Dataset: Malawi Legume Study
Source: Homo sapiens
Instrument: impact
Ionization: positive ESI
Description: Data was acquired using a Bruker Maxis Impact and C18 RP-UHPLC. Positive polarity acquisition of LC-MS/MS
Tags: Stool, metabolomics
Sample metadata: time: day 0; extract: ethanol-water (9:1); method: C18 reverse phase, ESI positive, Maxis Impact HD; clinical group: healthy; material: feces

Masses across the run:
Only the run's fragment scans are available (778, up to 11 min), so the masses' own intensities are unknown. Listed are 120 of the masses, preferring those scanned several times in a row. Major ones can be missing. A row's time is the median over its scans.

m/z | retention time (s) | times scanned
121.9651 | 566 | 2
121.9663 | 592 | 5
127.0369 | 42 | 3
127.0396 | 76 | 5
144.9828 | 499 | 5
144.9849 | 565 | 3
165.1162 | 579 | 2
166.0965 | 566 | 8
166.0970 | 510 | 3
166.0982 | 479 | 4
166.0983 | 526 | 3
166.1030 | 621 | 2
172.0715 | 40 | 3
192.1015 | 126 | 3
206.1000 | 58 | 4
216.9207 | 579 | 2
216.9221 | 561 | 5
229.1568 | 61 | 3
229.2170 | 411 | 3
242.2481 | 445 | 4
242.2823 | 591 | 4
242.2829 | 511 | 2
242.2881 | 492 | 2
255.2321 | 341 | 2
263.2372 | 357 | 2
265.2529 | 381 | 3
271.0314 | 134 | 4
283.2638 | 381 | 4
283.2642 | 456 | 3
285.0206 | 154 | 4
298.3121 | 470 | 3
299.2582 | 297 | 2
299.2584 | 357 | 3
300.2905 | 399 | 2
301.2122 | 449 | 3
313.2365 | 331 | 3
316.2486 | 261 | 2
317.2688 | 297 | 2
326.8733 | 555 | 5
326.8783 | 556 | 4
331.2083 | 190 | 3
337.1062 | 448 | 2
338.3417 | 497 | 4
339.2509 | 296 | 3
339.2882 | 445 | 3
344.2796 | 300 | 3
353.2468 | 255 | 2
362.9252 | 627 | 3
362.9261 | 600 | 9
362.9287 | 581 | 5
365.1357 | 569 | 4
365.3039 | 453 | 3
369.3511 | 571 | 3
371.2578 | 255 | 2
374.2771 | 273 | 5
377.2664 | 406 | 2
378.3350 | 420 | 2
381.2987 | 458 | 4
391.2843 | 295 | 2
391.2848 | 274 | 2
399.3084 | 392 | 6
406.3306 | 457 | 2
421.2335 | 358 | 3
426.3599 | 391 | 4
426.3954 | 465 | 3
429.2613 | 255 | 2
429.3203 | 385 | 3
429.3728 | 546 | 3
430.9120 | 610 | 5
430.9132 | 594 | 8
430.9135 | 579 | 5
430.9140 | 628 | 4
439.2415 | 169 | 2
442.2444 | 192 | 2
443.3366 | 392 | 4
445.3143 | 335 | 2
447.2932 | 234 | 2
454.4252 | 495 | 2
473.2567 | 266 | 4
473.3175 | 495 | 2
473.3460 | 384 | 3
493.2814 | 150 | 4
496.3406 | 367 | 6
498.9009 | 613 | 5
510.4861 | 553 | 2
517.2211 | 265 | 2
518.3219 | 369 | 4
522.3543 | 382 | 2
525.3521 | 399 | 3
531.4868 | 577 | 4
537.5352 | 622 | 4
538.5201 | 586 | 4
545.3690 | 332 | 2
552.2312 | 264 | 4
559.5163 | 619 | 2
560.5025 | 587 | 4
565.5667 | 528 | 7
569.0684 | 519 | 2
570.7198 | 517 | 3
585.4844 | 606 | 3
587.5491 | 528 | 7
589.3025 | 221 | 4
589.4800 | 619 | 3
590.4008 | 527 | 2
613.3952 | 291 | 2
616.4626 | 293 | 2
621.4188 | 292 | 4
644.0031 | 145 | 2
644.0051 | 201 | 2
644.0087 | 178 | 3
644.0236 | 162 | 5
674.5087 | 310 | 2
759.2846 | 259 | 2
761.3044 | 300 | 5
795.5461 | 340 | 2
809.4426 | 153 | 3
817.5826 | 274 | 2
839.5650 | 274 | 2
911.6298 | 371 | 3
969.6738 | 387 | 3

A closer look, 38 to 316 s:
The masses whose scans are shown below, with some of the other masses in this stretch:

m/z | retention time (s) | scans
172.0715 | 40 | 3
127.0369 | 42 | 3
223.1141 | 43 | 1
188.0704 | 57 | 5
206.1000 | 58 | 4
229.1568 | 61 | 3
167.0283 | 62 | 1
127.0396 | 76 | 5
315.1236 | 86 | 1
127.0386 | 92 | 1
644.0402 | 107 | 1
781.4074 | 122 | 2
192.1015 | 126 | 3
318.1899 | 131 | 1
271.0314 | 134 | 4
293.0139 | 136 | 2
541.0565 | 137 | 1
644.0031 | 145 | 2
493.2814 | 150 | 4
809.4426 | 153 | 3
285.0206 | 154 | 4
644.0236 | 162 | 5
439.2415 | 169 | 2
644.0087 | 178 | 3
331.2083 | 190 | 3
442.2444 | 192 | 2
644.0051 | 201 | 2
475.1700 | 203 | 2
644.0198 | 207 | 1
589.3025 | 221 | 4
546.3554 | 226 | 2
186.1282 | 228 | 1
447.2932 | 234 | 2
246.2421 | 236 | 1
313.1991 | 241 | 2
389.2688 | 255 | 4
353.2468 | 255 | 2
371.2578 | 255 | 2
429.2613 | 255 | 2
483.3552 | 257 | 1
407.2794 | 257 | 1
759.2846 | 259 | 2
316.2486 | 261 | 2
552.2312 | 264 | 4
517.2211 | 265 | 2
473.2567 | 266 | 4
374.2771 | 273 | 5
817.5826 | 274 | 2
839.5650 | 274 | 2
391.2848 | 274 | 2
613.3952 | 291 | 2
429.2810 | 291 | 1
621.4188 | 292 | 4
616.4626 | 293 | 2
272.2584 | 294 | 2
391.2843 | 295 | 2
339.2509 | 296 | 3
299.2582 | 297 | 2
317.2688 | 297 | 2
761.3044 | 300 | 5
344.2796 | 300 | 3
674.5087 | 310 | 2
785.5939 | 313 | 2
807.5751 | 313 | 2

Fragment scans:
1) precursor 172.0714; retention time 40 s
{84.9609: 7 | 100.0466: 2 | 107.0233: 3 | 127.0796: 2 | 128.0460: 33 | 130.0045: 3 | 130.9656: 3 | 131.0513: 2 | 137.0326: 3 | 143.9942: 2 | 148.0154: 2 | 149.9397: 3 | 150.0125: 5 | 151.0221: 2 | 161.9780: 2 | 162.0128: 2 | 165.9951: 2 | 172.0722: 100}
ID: [M+H]+ of C6H9N3O3: Metronidazole, Cc1ncc([N+](=O)[O-])n1CCO. A better scan would help confirm this. Estimated probability 0.91.
Peak assignments: 107.0233: C5H3N2O+; 128.0460: C4H6N3O2+ (loss of C2H4O); 172.0722: C6H10N3O3+ precursor
Ranked candidates for C6H9N3O3 [M+H]+: 91% Metronidazole, Cc1ncc([N+](=O)[O-])n1CCO; 9% other

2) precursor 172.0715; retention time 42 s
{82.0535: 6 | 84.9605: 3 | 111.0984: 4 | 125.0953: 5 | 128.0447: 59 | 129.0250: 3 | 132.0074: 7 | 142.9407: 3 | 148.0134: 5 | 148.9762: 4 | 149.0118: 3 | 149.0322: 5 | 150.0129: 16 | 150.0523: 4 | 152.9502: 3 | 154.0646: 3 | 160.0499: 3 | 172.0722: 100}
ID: [M+H]+ of C6H9N3O3; best candidate, uncertain: Metronidazole, Cc1ncc([N+](=O)[O-])n1CCO. Estimated probability 0.67.
Peak assignments: 128.0447: C4H6N3O2+ (loss of C2H4O); 172.0722: C6H10N3O3+ precursor
Ranked candidates for C6H9N3O3 [M+H]+: 67% Metronidazole, Cc1ncc([N+](=O)[O-])n1CCO; 4% 2-(2-methyl-4-nitroimidazol-1-yl)ethanol, Cc1nc([N+](=O)[O-])cn1CCO; 3% 3-(2-hydroxyethyl)-1-methyl-1,3,5-triazine-2,4-dione, Cn1cnc(=O)n(CCO)c1=O; 26% other

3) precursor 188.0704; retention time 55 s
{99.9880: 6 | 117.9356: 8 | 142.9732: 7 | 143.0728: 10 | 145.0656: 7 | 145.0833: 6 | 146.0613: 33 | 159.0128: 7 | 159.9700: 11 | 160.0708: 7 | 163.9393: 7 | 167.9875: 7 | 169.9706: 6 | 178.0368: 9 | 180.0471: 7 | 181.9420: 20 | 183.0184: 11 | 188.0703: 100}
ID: Composition C11H10NO2+; not identified further.

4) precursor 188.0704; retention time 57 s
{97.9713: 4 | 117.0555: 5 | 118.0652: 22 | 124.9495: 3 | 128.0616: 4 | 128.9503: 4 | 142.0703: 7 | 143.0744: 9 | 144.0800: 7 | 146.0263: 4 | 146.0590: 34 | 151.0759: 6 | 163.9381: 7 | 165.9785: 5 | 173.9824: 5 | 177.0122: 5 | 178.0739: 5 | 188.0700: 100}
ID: Composition C11H10NO2+; not identified further.

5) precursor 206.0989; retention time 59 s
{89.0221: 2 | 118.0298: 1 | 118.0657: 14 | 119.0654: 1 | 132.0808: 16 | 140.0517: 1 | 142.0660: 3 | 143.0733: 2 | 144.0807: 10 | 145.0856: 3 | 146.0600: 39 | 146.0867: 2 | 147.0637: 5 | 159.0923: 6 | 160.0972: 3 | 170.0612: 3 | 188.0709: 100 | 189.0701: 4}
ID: Small ions: 144.0807 C10H10N+, 132.0808 C9H10N+, 118.0657 C8H8N+.

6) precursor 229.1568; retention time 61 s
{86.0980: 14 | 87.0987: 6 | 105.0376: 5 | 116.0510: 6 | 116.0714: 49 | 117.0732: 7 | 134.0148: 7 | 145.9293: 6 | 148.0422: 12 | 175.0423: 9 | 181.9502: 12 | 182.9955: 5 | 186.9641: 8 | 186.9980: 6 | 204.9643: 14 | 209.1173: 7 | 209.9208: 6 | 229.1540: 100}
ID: Composition C11H21N2O3+; not identified further. A better scan would help confirm this.

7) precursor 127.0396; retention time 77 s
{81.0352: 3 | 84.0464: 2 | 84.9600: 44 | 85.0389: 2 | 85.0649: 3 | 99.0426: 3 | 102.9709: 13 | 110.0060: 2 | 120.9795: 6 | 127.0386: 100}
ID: Best ion formula, uncertain: C6H7O3+. A better scan would help confirm this.

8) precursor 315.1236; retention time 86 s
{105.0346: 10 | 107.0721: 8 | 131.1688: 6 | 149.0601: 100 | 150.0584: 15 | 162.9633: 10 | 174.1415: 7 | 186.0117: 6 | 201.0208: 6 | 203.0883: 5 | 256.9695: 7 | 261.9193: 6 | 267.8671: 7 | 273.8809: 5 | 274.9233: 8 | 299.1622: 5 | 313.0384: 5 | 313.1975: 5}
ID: [M+H]+ of C18H18O5, probably Diethylene glycol dibenzoate, O=C(OCCOCCOC(=O)c1ccccc1)c1ccccc1. A better scan would help confirm this. Estimated probability 0.83.
Peak assignments: 105.0346: C7H5O+ benzoyl; 149.0601: C9H9O2+ (loss of C9H10O3)
Ranked candidates for C18H18O5 [M+H]+: 83% Diethylene glycol dibenzoate, O=C(OCCOCCOC(=O)c1ccccc1)c1ccccc1; 17% other

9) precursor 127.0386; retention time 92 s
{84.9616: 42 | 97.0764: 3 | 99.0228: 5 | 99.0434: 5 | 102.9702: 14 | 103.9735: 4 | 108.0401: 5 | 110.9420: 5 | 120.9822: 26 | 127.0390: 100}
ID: Best ion formula, uncertain: C6H7O3+. A better scan would help confirm this.

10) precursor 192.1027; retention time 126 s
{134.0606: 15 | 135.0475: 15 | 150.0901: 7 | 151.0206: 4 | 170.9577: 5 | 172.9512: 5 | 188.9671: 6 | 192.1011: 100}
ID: Composition C11H14NO2+; not identified further.

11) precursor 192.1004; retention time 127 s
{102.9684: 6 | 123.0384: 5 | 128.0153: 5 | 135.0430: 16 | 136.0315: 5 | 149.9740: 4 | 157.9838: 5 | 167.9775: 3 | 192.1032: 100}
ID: Best ion formula, uncertain: C11H14NO2+. A better scan would help confirm this.

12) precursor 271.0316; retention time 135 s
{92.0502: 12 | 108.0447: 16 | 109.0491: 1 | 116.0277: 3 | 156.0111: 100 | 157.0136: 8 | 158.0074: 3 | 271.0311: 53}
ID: Putatively sulfamethizole (C9H10N4O2S2, [M+H]+): Cc1nnc(NS(=O)(=O)c2ccc(N)cc2)s1.
Peak assignments: 92.0502: C6H6N+ (loss of C3H5N3O2S2); 108.0447: C6H6NO+ (loss of C3H5N3OS2); 116.0277: C3H6N3S+ (loss of C6H5NO2S); 156.0111: C6H6NO2S+ (loss of C3H5N3S); 271.0311: C9H11N4O2S2+ precursor

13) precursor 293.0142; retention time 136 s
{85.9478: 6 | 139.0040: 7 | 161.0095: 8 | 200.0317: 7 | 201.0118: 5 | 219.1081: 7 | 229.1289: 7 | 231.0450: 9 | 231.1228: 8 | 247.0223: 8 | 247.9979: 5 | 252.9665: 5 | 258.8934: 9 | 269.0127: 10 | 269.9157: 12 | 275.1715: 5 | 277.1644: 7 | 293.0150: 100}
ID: Comes out with scan 12, and the two masses fit one molecule, C9H10N4O2S2, as [M+H]+ there and [M+Na]+ here. So this ion is probably C9H10N4NaO2S2+.

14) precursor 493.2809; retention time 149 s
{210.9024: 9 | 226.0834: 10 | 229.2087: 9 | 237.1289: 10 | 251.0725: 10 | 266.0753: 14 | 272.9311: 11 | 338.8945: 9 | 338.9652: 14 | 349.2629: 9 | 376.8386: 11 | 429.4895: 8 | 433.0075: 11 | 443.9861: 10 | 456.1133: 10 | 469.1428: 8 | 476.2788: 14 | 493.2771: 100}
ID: Best ion formula, uncertain: C28H37N4O4+. A better scan would help confirm this.

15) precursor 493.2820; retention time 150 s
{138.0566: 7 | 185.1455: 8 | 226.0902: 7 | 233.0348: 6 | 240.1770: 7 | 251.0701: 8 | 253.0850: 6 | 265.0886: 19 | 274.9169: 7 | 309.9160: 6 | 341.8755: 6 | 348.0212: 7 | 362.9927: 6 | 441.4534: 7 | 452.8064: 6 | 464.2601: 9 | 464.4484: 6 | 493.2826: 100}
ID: Composition C28H37N4O4+; not identified further. A better scan would help confirm this.

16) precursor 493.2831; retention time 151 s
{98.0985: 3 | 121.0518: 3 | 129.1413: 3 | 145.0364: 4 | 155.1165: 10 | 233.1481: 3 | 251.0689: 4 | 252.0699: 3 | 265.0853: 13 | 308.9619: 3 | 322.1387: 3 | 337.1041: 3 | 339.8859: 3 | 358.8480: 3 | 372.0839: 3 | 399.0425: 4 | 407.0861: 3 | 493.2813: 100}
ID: Best ion formula, uncertain: C28H37N4O4+. A better scan would help confirm this.

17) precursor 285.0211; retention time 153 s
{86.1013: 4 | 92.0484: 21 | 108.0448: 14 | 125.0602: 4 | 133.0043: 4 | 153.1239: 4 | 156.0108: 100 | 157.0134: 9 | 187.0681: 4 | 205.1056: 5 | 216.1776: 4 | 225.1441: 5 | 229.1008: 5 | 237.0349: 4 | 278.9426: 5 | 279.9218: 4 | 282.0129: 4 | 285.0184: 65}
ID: [M+H]+ of C10H9ClN4O2S; best candidate, uncertain: Sulfachloropyridazine, Nc1ccc(S(=O)(=O)Nc2ccc(Cl)nn2)cc1. Estimated probability 0.56.
Peak assignments: 92.0484: C6H6N+ (loss of C4H4ClN3O2S); 108.0448: C6H6NO+ (loss of C4H4ClN3OS); 156.0108: C6H6NO2S+ (loss of C4H4ClN3); 285.0184: C10H10ClN4O2S+ precursor
Ranked candidates for C10H9ClN4O2S [M+H]+: 56% Sulfachloropyridazine, Nc1ccc(S(=O)(=O)Nc2ccc(Cl)nn2)cc1; 31% Sulfaclozine, Nc1ccc(S(=O)(=O)Nc2cncc(Cl)n2)cc1; 3% sulfachlorpyrazine, Nc1ccc(S(=O)(=O)Nc2cnc(Cl)cn2)cc1; 10% other

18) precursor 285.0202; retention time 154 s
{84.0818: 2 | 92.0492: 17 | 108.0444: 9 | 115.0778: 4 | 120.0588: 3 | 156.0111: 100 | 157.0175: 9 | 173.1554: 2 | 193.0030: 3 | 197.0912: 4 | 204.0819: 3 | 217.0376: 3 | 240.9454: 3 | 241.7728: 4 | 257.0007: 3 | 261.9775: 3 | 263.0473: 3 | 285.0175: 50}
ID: Candidate ion formulas, none certain: C10H10ClN4O2S+ 0.27. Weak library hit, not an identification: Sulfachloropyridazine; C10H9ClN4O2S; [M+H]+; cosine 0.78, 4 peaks.

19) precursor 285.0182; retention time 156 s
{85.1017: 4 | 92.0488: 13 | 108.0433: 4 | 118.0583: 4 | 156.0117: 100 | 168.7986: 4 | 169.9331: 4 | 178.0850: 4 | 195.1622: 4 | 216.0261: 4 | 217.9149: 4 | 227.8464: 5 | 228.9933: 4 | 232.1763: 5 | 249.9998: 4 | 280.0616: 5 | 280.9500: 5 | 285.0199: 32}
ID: Best ion formula, uncertain: C10H9N2O6S+. Estimated probability 0.53.
Peak assignments: 92.0488: C6H6N+ (loss of C4H3NO6S); 108.0433: C6H6NO+ (loss of C4H3NO5S); 156.0117: C6H6NO2S+ (loss of C4H3NO4); 285.0199: C10H9N2O6S+ precursor

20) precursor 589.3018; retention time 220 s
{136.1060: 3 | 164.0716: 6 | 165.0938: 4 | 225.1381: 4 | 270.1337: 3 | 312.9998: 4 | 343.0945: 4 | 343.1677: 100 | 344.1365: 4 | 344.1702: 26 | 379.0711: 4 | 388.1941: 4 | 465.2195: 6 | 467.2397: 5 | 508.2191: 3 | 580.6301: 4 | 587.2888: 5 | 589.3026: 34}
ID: Ion C33H41N4O6+, likely [M+H]+ of C33H40N4O6; structure open. Estimated probability 0.74. Class: Tetrapyrroles and derivatives.
Peak assignments: 164.0716: C9H10NO2+; 465.2195: C30H29N2O3+; 467.2397: C28H35O6+ (loss of C5H6N4); 589.3026: C33H41N4O6+ precursor
Ranked candidates for C33H40N4O6 [M+H]+: 43% C=CC1=C(C)C(CC2=NC(=Cc3[nH]c(CC4NC(=O)C(C)=C4CC)c(C)c3CCC(=O)O)C(CCC(=O)O)=C2C)NC1=O; 8% C=CC1=C(C)C(=O)NC1CC1=NC(=Cc2[nH]c(CC3NC(=O)C(CC)=C3C)c(C)c2CCC(=O)O)C(CCC(=O)O)=C1C; 49% other

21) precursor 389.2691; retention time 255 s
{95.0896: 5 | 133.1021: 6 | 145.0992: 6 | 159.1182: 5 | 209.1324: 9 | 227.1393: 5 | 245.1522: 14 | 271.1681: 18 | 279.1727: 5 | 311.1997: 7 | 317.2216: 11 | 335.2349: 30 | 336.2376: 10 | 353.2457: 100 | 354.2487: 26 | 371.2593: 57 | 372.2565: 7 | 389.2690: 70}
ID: Composition C24H37O4+; not identified further. Estimated probability 1.00.
Peak assignments: 133.1021: C10H13+; 159.1182: C12H15+; 209.1324: C16H17+; 245.1522: C16H21O2+ (loss of C8H16O2); 271.1681: C18H23O2+ (loss of C6H14O2); 311.1997: C21H27O2+; 335.2349: C24H31O+ (loss of 3 H2O); 353.2457: C24H33O2+ (loss of 2 H2O); 371.2593: C24H35O3+ (loss of H2O); 389.2690: C24H37O4+ precursor

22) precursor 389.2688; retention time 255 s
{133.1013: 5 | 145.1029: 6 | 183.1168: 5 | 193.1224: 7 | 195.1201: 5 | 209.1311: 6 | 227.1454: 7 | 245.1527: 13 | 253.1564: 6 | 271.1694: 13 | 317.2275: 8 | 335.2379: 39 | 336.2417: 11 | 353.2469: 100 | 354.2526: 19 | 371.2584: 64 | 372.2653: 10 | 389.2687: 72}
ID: Composition C24H37O4+; not identified further. Estimated probability 1.00.
Peak assignments: 133.1013: C10H13+; 183.1168: C14H15+; 193.1224: C12H17O2+ (loss of C12H20O2); 209.1311: C16H17+; 245.1527: C16H21O2+ (loss of C8H16O2); 271.1694: C18H23O2+ (loss of C6H14O2); 317.2275: C24H29+; 335.2379: C24H31O+ (loss of 3 H2O); 353.2469: C24H33O2+ (loss of 2 H2O); 371.2584: C24H35O3+ (loss of H2O); 389.2687: C24H37O4+ precursor

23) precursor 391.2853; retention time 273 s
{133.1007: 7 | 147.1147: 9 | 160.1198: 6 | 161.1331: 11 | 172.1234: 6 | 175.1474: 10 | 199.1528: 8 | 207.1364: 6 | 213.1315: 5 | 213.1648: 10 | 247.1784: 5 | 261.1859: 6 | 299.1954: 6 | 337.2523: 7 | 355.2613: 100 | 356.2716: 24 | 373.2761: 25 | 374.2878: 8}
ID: Composition C24H39O4+; not identified further. Estimated probability 1.00. Class: Steroids and steroid derivatives.
Peak assignments: 133.1007: C10H13+; 161.1331: C12H17+; 175.1474: C13H19+; 207.1364: C13H19O2+ (loss of C11H20O2); 213.1648: C16H21+ (loss of C8H18O4); 261.1859: C17H25O2+ (loss of C7H14O2); 337.2523: C24H33O+ (loss of 3 H2O); 355.2613: C24H35O2+ (loss of 2 H2O); 373.2761: C24H37O3+ (loss of H2O)

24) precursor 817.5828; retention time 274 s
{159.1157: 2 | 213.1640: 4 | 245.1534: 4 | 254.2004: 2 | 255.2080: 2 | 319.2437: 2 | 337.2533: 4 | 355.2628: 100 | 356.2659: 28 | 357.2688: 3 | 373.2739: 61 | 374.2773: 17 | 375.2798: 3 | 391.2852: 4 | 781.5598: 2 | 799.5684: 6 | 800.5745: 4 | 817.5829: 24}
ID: Composition C48H81O10+; not identified further. Estimated probability 1.00.
Peak assignments: 245.1534: C16H21O2+; 337.2533: C24H33O+; 355.2628: C24H35O2+; 373.2739: C24H37O3+; 799.5684: C48H79O9+ (loss of H2O); 817.5829: C48H81O10+ precursor

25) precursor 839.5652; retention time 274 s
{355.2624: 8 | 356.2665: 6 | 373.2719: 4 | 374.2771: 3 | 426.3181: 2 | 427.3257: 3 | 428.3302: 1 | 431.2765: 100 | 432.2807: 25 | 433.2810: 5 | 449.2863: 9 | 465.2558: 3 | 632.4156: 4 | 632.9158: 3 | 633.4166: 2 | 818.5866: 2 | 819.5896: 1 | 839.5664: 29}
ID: Composition C48H80NaO10+; not identified further. Estimated probability 1.00.

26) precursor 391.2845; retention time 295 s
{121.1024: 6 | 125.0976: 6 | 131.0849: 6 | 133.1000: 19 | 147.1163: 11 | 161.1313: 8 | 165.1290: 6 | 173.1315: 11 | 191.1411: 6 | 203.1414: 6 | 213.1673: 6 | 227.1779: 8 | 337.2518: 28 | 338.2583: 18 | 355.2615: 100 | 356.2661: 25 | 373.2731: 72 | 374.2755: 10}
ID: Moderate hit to 3a,7k-chenodeoxy-cholic-acid, CC(CCC(=O)O)C1CCC2C3C(=O)CC4CC(O)CCC4(C)C3CCC12C; C24H38O4 as [M+H]+. The formula is firmer than the structure.
Peak assignments: 173.1315: C13H17+; 227.1779: C17H23+ (loss of C7H16O4); 337.2518: C24H33O+ (loss of 3 H2O); 355.2615: C24H35O2+ (loss of 2 H2O); 373.2731: C24H37O3+ (loss of H2O)

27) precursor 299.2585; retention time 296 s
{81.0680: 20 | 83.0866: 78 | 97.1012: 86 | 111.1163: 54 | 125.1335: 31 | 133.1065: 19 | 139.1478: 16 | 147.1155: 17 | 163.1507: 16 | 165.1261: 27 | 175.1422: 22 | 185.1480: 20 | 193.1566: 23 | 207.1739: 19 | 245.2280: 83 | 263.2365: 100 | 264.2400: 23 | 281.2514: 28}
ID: Composition C18H35O3+; not identified further. Estimated probability 1.00.
Peak assignments: 83.0866: C6H11+; 97.1012: C7H13+; 111.1163: C8H15+ (loss of C10H20O3); 125.1335: C9H17+ (loss of C9H18O3); 139.1478: C10H19+ (loss of C8H16O3); 245.2280: C18H29+ (loss of 3 H2O); 263.2365: C18H31O+ (loss of 2 H2O)

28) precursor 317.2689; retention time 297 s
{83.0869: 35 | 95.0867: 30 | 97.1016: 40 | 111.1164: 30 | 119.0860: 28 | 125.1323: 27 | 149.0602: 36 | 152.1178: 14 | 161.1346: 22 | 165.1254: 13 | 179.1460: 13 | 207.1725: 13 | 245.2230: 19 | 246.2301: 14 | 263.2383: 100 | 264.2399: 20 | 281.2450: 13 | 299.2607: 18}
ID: Ion C18H37O4+, likely [M+H]+ of C18H36O4; structure open. Estimated probability 0.95.
Peak assignments: 83.0869: C6H11+; 95.0867: C7H11+; 97.1016: C7H13+; 111.1164: C8H15+; 119.0860: C9H11+; 125.1323: C9H17+ (loss of C9H20O4); 263.2383: C18H31O+ (loss of 3 H2O); 299.2607: C18H35O3+ (loss of H2O)

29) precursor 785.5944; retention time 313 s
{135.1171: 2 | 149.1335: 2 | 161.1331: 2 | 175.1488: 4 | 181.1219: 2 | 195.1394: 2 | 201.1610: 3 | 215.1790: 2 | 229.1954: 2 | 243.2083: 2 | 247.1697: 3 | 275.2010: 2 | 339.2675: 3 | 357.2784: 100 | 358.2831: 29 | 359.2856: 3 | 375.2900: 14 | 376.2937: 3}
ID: Composition C48H81O8+; not identified further. Estimated probability 1.00. Class: Steroids and steroid derivatives.
Peak assignments: 357.2784: C24H37O2+; 375.2900: C24H39O3+

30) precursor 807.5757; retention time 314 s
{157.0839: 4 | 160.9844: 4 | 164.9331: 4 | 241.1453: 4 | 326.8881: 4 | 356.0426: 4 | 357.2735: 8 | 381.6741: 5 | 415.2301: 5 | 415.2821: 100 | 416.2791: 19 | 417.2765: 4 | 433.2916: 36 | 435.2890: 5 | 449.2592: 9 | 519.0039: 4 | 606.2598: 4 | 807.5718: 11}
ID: Composition C48H80NaO8+; not identified further. Estimated probability 0.97.
Peak assignments: 157.0839: C6H14NaO3+; 807.5718: C48H80NaO8+ precursor

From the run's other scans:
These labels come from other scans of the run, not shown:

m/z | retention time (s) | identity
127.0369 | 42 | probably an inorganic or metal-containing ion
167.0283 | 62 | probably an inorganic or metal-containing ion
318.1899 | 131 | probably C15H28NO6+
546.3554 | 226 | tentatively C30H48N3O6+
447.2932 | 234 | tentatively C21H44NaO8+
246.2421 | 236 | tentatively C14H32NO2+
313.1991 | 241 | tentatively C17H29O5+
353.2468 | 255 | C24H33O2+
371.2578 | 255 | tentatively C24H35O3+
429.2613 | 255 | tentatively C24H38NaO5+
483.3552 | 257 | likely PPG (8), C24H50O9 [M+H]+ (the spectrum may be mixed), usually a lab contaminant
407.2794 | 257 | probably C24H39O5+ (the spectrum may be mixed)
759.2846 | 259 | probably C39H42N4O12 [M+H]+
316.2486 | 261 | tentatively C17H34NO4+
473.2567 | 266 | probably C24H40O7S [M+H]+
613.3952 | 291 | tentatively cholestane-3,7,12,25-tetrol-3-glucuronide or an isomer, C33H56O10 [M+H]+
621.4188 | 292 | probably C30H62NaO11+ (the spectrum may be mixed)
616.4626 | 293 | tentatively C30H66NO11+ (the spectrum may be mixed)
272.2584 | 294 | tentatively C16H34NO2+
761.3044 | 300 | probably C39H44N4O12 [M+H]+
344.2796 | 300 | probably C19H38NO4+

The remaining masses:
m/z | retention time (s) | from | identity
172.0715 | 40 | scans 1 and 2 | likely Metronidazole, C6H9N3O3 [M+H]+
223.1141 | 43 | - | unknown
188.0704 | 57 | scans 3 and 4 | probably C11H10NO2+
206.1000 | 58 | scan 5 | unknown
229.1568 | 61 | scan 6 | probably C11H21N2O3+
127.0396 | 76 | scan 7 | tentatively C6H7O3+
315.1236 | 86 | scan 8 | likely Diethylene glycol dibenzoate, C18H18O5 [M+H]+, usually a lab contaminant
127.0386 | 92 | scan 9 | tentatively C6H7O3+
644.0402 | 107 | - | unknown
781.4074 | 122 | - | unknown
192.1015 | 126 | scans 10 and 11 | probably C11H14NO2+
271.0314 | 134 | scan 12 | putatively sulfamethizole, C9H10N4O2S2 [M+H]+, often an added standard
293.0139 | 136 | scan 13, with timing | probably [M+Na]+ of the molecule that gives 271.0314 (putatively sulfamethizole), often an added standard
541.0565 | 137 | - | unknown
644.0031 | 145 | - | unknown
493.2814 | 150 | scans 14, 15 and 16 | tentatively C28H37N4O4+
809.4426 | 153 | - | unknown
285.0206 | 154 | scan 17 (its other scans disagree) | tentatively Sulfachloropyridazine, C10H9ClN4O2S [M+H]+, often an added standard
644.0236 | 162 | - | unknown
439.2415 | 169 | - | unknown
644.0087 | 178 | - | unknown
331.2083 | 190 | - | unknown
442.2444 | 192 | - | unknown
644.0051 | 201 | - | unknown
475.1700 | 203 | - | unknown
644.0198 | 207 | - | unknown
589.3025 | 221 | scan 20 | probably C33H40N4O6 [M+H]+
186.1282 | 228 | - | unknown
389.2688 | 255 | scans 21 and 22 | C24H37O4+
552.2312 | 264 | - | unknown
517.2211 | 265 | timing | probably [M+2Na-H]+ of the molecule that gives 473.2567 (C24H40O7S)
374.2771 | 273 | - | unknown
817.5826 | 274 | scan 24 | C48H81O10+
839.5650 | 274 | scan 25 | C48H80NaO10+
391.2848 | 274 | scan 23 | C24H39O4+
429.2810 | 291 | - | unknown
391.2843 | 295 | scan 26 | tentatively 3a,7k-chenodeoxy-cholic-acid or an isomer, C24H38O4 [M+H]+
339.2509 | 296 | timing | probably [M+Na]+ of the molecule that gives 317.2688 (C18H36O4)
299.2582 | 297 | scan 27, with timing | probably [M+H-H2O]+ of the molecule that gives 317.2688 (C18H36O4)
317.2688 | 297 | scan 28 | probably C18H36O4 [M+H]+
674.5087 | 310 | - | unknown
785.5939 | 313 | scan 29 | C48H81O8+
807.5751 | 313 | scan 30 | C48H80NaO8+

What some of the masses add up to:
- At 134 s, 2 masses probably come from one molecule, putatively sulfamethizole (C9H10N4O2S2), often an added standard: 271.0314 [M+H]+ and 293.0139 [M+Na]+.
- At 266 s, 2 masses probably come from one molecule, C24H40O7S: 473.2567 [M+H]+ and 517.2211 [M+2Na-H]+.
- At 297 s, 3 masses probably come from one molecule, C18H36O4: 317.2688 [M+H]+, 339.2509 [M+Na]+ and 299.2582 [M+H-H2O]+.